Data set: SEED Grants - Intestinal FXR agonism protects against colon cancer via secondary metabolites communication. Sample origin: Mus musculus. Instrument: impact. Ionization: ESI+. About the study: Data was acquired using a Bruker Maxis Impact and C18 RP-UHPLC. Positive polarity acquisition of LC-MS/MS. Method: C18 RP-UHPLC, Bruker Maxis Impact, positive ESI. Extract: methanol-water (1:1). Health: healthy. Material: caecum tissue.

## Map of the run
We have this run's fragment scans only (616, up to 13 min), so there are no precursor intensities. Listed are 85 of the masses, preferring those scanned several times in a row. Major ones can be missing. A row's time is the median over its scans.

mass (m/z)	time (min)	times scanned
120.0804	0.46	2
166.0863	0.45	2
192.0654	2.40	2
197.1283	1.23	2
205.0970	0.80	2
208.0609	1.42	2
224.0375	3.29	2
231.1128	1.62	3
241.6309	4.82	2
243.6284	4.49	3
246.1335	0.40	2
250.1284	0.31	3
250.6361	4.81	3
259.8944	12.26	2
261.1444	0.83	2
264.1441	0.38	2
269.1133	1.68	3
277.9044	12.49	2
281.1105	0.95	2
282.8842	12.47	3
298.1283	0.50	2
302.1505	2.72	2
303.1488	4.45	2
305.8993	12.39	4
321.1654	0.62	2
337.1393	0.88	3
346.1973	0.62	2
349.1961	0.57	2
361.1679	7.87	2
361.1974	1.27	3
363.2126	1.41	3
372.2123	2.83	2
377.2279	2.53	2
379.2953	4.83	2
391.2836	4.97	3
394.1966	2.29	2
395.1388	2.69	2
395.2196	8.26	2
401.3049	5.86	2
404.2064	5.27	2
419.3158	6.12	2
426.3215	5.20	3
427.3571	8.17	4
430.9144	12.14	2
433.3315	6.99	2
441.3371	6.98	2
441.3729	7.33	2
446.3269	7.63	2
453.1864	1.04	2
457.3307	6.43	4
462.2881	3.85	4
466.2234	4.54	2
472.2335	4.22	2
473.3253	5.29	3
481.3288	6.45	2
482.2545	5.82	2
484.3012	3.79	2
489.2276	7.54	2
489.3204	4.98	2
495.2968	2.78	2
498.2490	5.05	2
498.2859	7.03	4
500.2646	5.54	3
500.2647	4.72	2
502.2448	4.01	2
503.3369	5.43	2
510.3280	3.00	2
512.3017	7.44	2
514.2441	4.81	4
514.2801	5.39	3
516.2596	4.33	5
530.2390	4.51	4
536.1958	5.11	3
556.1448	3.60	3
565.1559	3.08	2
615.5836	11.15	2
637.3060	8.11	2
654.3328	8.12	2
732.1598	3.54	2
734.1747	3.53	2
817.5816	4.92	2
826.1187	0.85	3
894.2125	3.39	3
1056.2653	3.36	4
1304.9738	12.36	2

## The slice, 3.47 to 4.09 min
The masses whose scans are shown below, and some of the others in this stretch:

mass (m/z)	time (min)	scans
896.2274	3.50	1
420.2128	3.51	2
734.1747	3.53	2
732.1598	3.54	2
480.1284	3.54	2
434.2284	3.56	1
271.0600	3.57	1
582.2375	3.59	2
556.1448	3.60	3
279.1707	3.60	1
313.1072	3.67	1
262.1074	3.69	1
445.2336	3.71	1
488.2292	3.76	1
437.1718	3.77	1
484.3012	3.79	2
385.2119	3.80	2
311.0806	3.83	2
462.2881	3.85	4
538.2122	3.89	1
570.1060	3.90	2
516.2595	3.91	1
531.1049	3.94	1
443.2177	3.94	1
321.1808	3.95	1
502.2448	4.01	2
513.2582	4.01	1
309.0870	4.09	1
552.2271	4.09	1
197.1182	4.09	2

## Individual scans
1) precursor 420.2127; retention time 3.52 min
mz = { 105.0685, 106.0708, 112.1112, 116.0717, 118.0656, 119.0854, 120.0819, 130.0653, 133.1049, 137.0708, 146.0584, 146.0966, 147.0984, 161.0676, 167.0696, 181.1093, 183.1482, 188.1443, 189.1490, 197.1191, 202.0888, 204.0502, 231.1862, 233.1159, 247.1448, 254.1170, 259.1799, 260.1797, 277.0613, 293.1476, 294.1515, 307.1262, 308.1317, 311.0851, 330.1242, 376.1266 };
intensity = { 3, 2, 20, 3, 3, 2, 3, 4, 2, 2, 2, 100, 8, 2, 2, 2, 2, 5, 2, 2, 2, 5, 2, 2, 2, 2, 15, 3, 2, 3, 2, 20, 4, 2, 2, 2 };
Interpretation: Tentative composition C21H30N3O6+.
Peak formulas, by exact mass: m/z 259.1799 C16H23N2O+; m/z 204.0502 C7H10NO6+; m/z 146.0966 C10H12N+; m/z 130.0653 C9H8N+; m/z 112.1112 C7H14N+

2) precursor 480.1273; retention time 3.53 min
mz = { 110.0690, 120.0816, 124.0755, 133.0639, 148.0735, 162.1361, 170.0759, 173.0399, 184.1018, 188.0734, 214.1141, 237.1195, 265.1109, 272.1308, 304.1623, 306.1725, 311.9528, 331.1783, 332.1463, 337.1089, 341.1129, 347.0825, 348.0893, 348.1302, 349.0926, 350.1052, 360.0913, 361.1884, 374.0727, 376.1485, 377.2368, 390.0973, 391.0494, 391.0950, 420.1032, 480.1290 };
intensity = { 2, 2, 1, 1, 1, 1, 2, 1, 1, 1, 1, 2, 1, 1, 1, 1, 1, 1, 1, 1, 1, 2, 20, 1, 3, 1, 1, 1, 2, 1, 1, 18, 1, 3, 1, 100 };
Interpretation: Tentative composition C25H22NO9+. This scan alone may not settle the call.

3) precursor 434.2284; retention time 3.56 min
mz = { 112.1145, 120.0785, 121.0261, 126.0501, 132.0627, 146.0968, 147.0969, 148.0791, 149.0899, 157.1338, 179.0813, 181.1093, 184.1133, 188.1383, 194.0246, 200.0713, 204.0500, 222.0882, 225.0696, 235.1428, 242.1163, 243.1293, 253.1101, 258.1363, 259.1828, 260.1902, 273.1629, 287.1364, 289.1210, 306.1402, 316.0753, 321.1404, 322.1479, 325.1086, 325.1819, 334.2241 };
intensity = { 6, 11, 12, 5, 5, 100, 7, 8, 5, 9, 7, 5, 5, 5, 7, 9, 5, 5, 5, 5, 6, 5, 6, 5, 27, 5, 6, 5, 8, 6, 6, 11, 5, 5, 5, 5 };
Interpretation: Fragments with one fitting formula: 157.1338 C8H17N2O+, 146.0968 C10H12N+.

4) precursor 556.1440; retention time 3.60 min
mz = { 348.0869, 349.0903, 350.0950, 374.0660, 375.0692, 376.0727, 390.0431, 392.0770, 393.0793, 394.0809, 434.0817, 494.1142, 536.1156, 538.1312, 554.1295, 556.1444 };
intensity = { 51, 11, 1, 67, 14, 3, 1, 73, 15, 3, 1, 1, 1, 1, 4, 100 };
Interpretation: Formula candidates: C27H26NO12+, score 0.84. Under C27H26NO12+: fragments: 392.0770 C21H14NO7+, 374.0660 C21H12NO6+, 348.0869 C20H14NO5+.

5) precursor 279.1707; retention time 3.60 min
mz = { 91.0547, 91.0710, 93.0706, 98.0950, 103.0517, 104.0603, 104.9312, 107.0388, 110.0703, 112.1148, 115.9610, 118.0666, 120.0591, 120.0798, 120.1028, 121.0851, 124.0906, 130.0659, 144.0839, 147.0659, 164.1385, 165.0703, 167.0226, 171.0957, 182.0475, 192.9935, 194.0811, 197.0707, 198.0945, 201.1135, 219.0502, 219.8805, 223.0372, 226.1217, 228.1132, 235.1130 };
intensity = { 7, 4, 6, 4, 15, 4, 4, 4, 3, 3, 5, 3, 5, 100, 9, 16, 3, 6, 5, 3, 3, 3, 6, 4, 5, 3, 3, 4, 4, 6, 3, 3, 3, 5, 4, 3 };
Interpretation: Tentative composition C15H23N2O3+. This scan alone may not settle the call.
Peak formulas, by exact mass: m/z 226.1217 C15H16NO+ loss of 2 H2O + NH3; m/z 130.0659 C9H8N+; m/z 120.0798 C8H10N+; m/z 93.0706 C7H9+; m/z 91.0547 C7H7+

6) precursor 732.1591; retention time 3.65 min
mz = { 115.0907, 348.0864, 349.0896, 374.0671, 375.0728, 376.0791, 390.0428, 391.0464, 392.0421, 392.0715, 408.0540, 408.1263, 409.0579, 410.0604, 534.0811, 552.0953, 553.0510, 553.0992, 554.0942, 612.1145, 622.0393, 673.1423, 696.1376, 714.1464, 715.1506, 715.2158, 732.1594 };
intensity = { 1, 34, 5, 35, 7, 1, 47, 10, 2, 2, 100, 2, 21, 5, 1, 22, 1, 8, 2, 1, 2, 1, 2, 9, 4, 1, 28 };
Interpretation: Neutral losses: C6H12O6 to 552.0953, C12H20O10 to 408.0540. Formula candidates: C27H35NNaO21+, score 0.16.

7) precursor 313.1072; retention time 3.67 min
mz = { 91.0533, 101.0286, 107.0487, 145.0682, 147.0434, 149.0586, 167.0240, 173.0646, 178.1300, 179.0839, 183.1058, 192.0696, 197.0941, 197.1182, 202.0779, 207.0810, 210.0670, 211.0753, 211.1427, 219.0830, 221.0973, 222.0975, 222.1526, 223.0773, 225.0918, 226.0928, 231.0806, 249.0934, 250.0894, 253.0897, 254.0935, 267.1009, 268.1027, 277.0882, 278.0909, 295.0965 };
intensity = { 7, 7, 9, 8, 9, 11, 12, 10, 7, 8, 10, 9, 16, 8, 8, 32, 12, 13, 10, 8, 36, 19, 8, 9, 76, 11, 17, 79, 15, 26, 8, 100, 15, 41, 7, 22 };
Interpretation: Tentative composition C18H17O5+. This scan alone may not settle the call.
Peak formulas, by exact mass: m/z 295.0965 C18H15O4+ loss of H2O; m/z 267.1009 C17H15O3+ loss of CH2O2; m/z 231.0806 C17H11O+; m/z 225.0918 C15H13O2+ loss of C3H4O3; m/z 211.0753 C14H11O2+; m/z 210.0670 C14H10O2+•; m/z 207.0810 C15H11O+; m/z 149.0586 C9H9O2+; m/z 147.0434 C9H7O2+; m/z 107.0487 C7H7O+; m/z 91.0533 C7H7+

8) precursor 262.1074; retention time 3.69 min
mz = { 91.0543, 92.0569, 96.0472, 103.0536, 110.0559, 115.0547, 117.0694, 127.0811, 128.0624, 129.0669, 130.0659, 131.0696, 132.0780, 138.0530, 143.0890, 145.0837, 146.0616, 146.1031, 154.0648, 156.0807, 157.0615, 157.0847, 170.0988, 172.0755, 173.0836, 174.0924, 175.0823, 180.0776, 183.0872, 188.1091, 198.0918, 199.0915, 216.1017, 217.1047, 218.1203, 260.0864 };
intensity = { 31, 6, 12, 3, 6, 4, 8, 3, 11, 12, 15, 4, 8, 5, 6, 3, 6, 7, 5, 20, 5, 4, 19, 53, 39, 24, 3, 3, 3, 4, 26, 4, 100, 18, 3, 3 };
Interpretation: Likely formula C14H15NO4 ([M+H]+, ion C14H16NO4+).
Peak formulas, by exact mass: m/z 216.1017 C13H14NO2+ loss of CH2O2; m/z 198.0918 C13H12NO+ loss of CH2O2 + H2O; m/z 173.0836 C11H11NO+•; m/z 172.0755 C11H10NO+ loss of C3H6O3; m/z 156.0807 C11H10N+; m/z 154.0648 C11H8N+; m/z 130.0659 C9H8N+; m/z 128.0624 C10H8+•; m/z 117.0694 C9H9+; m/z 115.0547 C9H7+; m/z 91.0543 C7H7+

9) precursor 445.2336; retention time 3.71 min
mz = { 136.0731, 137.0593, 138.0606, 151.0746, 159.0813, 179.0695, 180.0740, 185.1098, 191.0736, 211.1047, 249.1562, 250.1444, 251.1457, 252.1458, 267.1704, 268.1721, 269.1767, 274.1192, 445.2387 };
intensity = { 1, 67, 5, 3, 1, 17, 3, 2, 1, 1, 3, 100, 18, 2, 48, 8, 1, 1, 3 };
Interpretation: [M+H]+ of C24H32N2O6; best candidate, uncertain: JBIR-94, COc1cc(CCC(=O)NCCCCNC(=O)CCc2ccc(O)c(OC)c2)ccc1O.
Peak formulas, by exact mass: m/z 267.1704 C14H23N2O3+; m/z 250.1444 C14H20NO3+; m/z 179.0695 C10H11O3+; m/z 137.0593 C8H9O2+
Possible structures for C24H32N2O6 [M+H]+ (probability): JBIR-94, COc1cc(CCC(=O)NCCCCNC(=O)CCc2ccc(O)c(OC)c2)ccc1O, p=0.67; none of these, p=0.33

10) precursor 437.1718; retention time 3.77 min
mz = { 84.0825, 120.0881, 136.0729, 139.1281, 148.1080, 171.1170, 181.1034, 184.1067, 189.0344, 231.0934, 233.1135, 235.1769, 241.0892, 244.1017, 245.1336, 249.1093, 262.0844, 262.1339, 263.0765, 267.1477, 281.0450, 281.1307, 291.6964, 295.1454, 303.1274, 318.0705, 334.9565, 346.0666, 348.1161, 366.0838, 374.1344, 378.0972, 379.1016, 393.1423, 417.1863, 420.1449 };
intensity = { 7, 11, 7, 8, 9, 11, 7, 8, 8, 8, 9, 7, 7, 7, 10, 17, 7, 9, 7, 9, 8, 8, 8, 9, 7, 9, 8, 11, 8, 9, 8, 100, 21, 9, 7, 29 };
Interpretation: Neutral losses: NH3 to 420.1449, C3H9N to 378.0972. Fragments with one fitting formula: 171.1170 C13H15+, 148.1080 C5H14N3O2+.

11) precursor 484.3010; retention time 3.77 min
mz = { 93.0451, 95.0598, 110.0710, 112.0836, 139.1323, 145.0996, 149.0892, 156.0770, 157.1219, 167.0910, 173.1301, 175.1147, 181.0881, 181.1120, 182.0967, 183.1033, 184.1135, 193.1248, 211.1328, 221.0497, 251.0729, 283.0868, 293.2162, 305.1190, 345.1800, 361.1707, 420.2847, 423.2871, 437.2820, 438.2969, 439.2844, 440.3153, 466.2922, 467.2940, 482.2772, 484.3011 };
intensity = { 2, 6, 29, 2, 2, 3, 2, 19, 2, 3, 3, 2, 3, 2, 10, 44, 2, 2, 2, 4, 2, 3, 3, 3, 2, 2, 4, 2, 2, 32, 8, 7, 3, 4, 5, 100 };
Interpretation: Neutral losses: CH2O2 to 438.2969. Formula candidates: C24H42N3O7+, score 0.72. Top candidate: [M+H]+ of C24H41N3O7. Under C24H42N3O7+: fragments: 466.2922 C24H40N3O6+, 438.2969 C23H40N3O5+, 420.2847 C23H38N3O4+, 211.1328 C12H19O3+, 182.0967 C13H12N+, 167.0910 C6H15O5+, 157.1219 C9H17O2+, 156.0770 C6H10N3O2+, 110.0710 C5H8N3+, 95.0598 C5H7N2+.

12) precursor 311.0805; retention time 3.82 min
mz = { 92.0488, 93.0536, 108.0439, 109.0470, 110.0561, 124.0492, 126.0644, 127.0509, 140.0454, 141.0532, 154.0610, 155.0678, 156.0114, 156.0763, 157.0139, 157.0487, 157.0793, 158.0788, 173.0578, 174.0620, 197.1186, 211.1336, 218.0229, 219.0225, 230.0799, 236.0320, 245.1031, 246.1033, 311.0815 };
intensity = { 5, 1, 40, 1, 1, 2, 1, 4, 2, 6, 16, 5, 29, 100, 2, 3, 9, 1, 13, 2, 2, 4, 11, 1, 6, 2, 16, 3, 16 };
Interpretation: Likely Sulfadimethoxine, COc1cc(NS(=O)(=O)c2ccc(N)cc2)nc(OC)n1 (C12H14N4O4S, [M+H]+).
Peak formulas, by exact mass: m/z 311.0815 precursor; m/z 245.1031 C12H13N4O2+ loss of H2O2S; m/z 218.0229 C6H8N3O4S+ (piece *S(=O)(=O)Nc1cc(OC)nc(OC)n1); m/z 173.0578 C9H7N3O+•; m/z 156.0763 C6H10N3O2+ (piece *Nc1cc(OC)nc(OC)n1); m/z 156.0114 C6H6NO2S+ (piece *S(=O)(=O)c1ccc(N)cc1); m/z 154.0610 C6H8N3O2+ (piece *Nc1cc(OC)nc(OC)n1); m/z 127.0509 C5H7N2O2+; m/z 108.0439 C6H6NO+; m/z 92.0488 C6H6N+ (piece *c1ccc(N)cc1)
Possible structures for C12H14N4O4S [M+H]+ (probability): Sulfadimethoxine, COc1cc(NS(=O)(=O)c2ccc(N)cc2)nc(OC)n1, p=0.78; sulphamoprine, COc1cc(OC)nc(NS(=O)(=O)c2ccc(N)cc2)n1, p=0.09; Sulfadoxine, COc1ncnc(NS(=O)(=O)c2ccc(N)cc2)c1OC, p=0.05; none of these, p=0.08

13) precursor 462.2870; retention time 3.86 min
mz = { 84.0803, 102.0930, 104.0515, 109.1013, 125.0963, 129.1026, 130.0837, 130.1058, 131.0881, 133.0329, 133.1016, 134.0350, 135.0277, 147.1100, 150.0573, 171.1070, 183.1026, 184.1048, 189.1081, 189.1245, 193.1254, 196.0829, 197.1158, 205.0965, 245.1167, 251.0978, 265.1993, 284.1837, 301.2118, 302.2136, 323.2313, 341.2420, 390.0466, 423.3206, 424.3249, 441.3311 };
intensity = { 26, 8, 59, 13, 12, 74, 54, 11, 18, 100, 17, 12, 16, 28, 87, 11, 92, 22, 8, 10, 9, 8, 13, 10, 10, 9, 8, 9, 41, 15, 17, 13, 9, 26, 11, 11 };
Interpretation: Tentative composition C23H44NO6S+. This scan alone may not settle the call.

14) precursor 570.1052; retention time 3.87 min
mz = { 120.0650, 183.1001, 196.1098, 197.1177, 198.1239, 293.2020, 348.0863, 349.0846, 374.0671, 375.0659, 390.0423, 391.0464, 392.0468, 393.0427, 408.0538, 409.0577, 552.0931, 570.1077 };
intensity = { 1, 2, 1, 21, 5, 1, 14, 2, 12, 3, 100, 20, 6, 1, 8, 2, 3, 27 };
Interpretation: Tentative composition C27H24NO11S+.
Peak formulas, by exact mass: m/z 570.1077 precursor; m/z 408.0538 C21H14NO6S+; m/z 390.0423 C21H12NO5S+; m/z 348.0863 C20H14NO5+
Possible structures for C27H23NO11S [M+H]+ (probability): O=C1OC2(c3ccc(O)cc3Oc3cc(O)ccc32)c2ccc(NC(=S)OCC3OC(O)C(O)C(O)C3O)cc21 (in silico), p=0.10; none of these, p=0.90

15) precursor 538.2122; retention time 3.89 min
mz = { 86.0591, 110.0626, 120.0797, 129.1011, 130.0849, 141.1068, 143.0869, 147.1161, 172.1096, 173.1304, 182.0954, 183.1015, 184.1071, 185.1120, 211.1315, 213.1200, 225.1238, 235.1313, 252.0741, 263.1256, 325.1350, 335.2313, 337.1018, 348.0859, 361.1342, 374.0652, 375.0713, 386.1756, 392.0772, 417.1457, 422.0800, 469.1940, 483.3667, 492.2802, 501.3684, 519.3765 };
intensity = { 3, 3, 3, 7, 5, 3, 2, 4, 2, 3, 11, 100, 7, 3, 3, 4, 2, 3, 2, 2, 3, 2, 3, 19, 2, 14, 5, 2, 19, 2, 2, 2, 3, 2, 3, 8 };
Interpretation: Tentative composition C22H36NO14+. This scan alone may not settle the call.
Peak formulas, by exact mass: m/z 183.1015 C10H15O3+; m/z 182.0954 C13H12N+

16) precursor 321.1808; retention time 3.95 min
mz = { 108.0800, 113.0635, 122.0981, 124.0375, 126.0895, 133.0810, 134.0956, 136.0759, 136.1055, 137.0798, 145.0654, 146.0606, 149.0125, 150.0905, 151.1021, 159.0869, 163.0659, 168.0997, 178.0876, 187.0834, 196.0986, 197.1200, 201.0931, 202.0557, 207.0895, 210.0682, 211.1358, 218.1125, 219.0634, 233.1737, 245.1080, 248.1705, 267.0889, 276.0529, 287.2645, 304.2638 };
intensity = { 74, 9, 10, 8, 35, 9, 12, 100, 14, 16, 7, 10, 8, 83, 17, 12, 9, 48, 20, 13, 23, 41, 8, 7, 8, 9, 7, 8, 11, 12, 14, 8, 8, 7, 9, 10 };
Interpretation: Likely formula C17H24N2O4 ([M+H]+, ion C17H25N2O4+).
Peak formulas, by exact mass: m/z 197.1200 C14H15N+•; m/z 150.0905 C9H12NO+; m/z 146.0606 C9H8NO+; m/z 145.0654 C10H9O+; m/z 136.0759 C8H10NO+; m/z 134.0956 C9H12N+; m/z 108.0800 C7H10N+

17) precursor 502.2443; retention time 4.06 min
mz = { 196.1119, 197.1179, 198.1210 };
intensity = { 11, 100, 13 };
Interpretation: Tentative composition C27H36NO8+. This scan alone may not settle the call.
Peak formulas, by exact mass: m/z 197.1179 C11H17O3+; m/z 196.1119 C14H14N+

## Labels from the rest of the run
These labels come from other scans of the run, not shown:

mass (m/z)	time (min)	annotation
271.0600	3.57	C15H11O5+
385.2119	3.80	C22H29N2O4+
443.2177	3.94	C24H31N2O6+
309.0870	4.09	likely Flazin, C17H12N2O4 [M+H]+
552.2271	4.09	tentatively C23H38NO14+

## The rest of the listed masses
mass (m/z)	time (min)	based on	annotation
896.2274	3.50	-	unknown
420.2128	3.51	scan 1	tentatively C21H30N3O6+
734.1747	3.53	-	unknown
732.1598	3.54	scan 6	unknown
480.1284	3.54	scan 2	tentatively C25H22NO9+
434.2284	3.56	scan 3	unknown
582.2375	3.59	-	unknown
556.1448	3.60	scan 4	unknown
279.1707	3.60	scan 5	tentatively C15H23N2O3+
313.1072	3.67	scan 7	tentatively C18H17O5+
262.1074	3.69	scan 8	probably C14H15NO4 [M+H]+
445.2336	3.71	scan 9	tentatively JBIR-94, C24H32N2O6 [M+H]+
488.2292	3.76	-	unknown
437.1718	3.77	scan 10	unknown
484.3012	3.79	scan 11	unknown
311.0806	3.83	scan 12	likely Sulfadimethoxine, C12H14N4O4S [M+H]+, often an added standard
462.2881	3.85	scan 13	tentatively C23H44NO6S+
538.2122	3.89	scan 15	tentatively C22H36NO14+
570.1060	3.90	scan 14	tentatively C27H24NO11S+
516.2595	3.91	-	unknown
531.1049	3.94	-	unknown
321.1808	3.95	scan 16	probably C17H24N2O4 [M+H]+
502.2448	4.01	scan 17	tentatively C27H36NO8+
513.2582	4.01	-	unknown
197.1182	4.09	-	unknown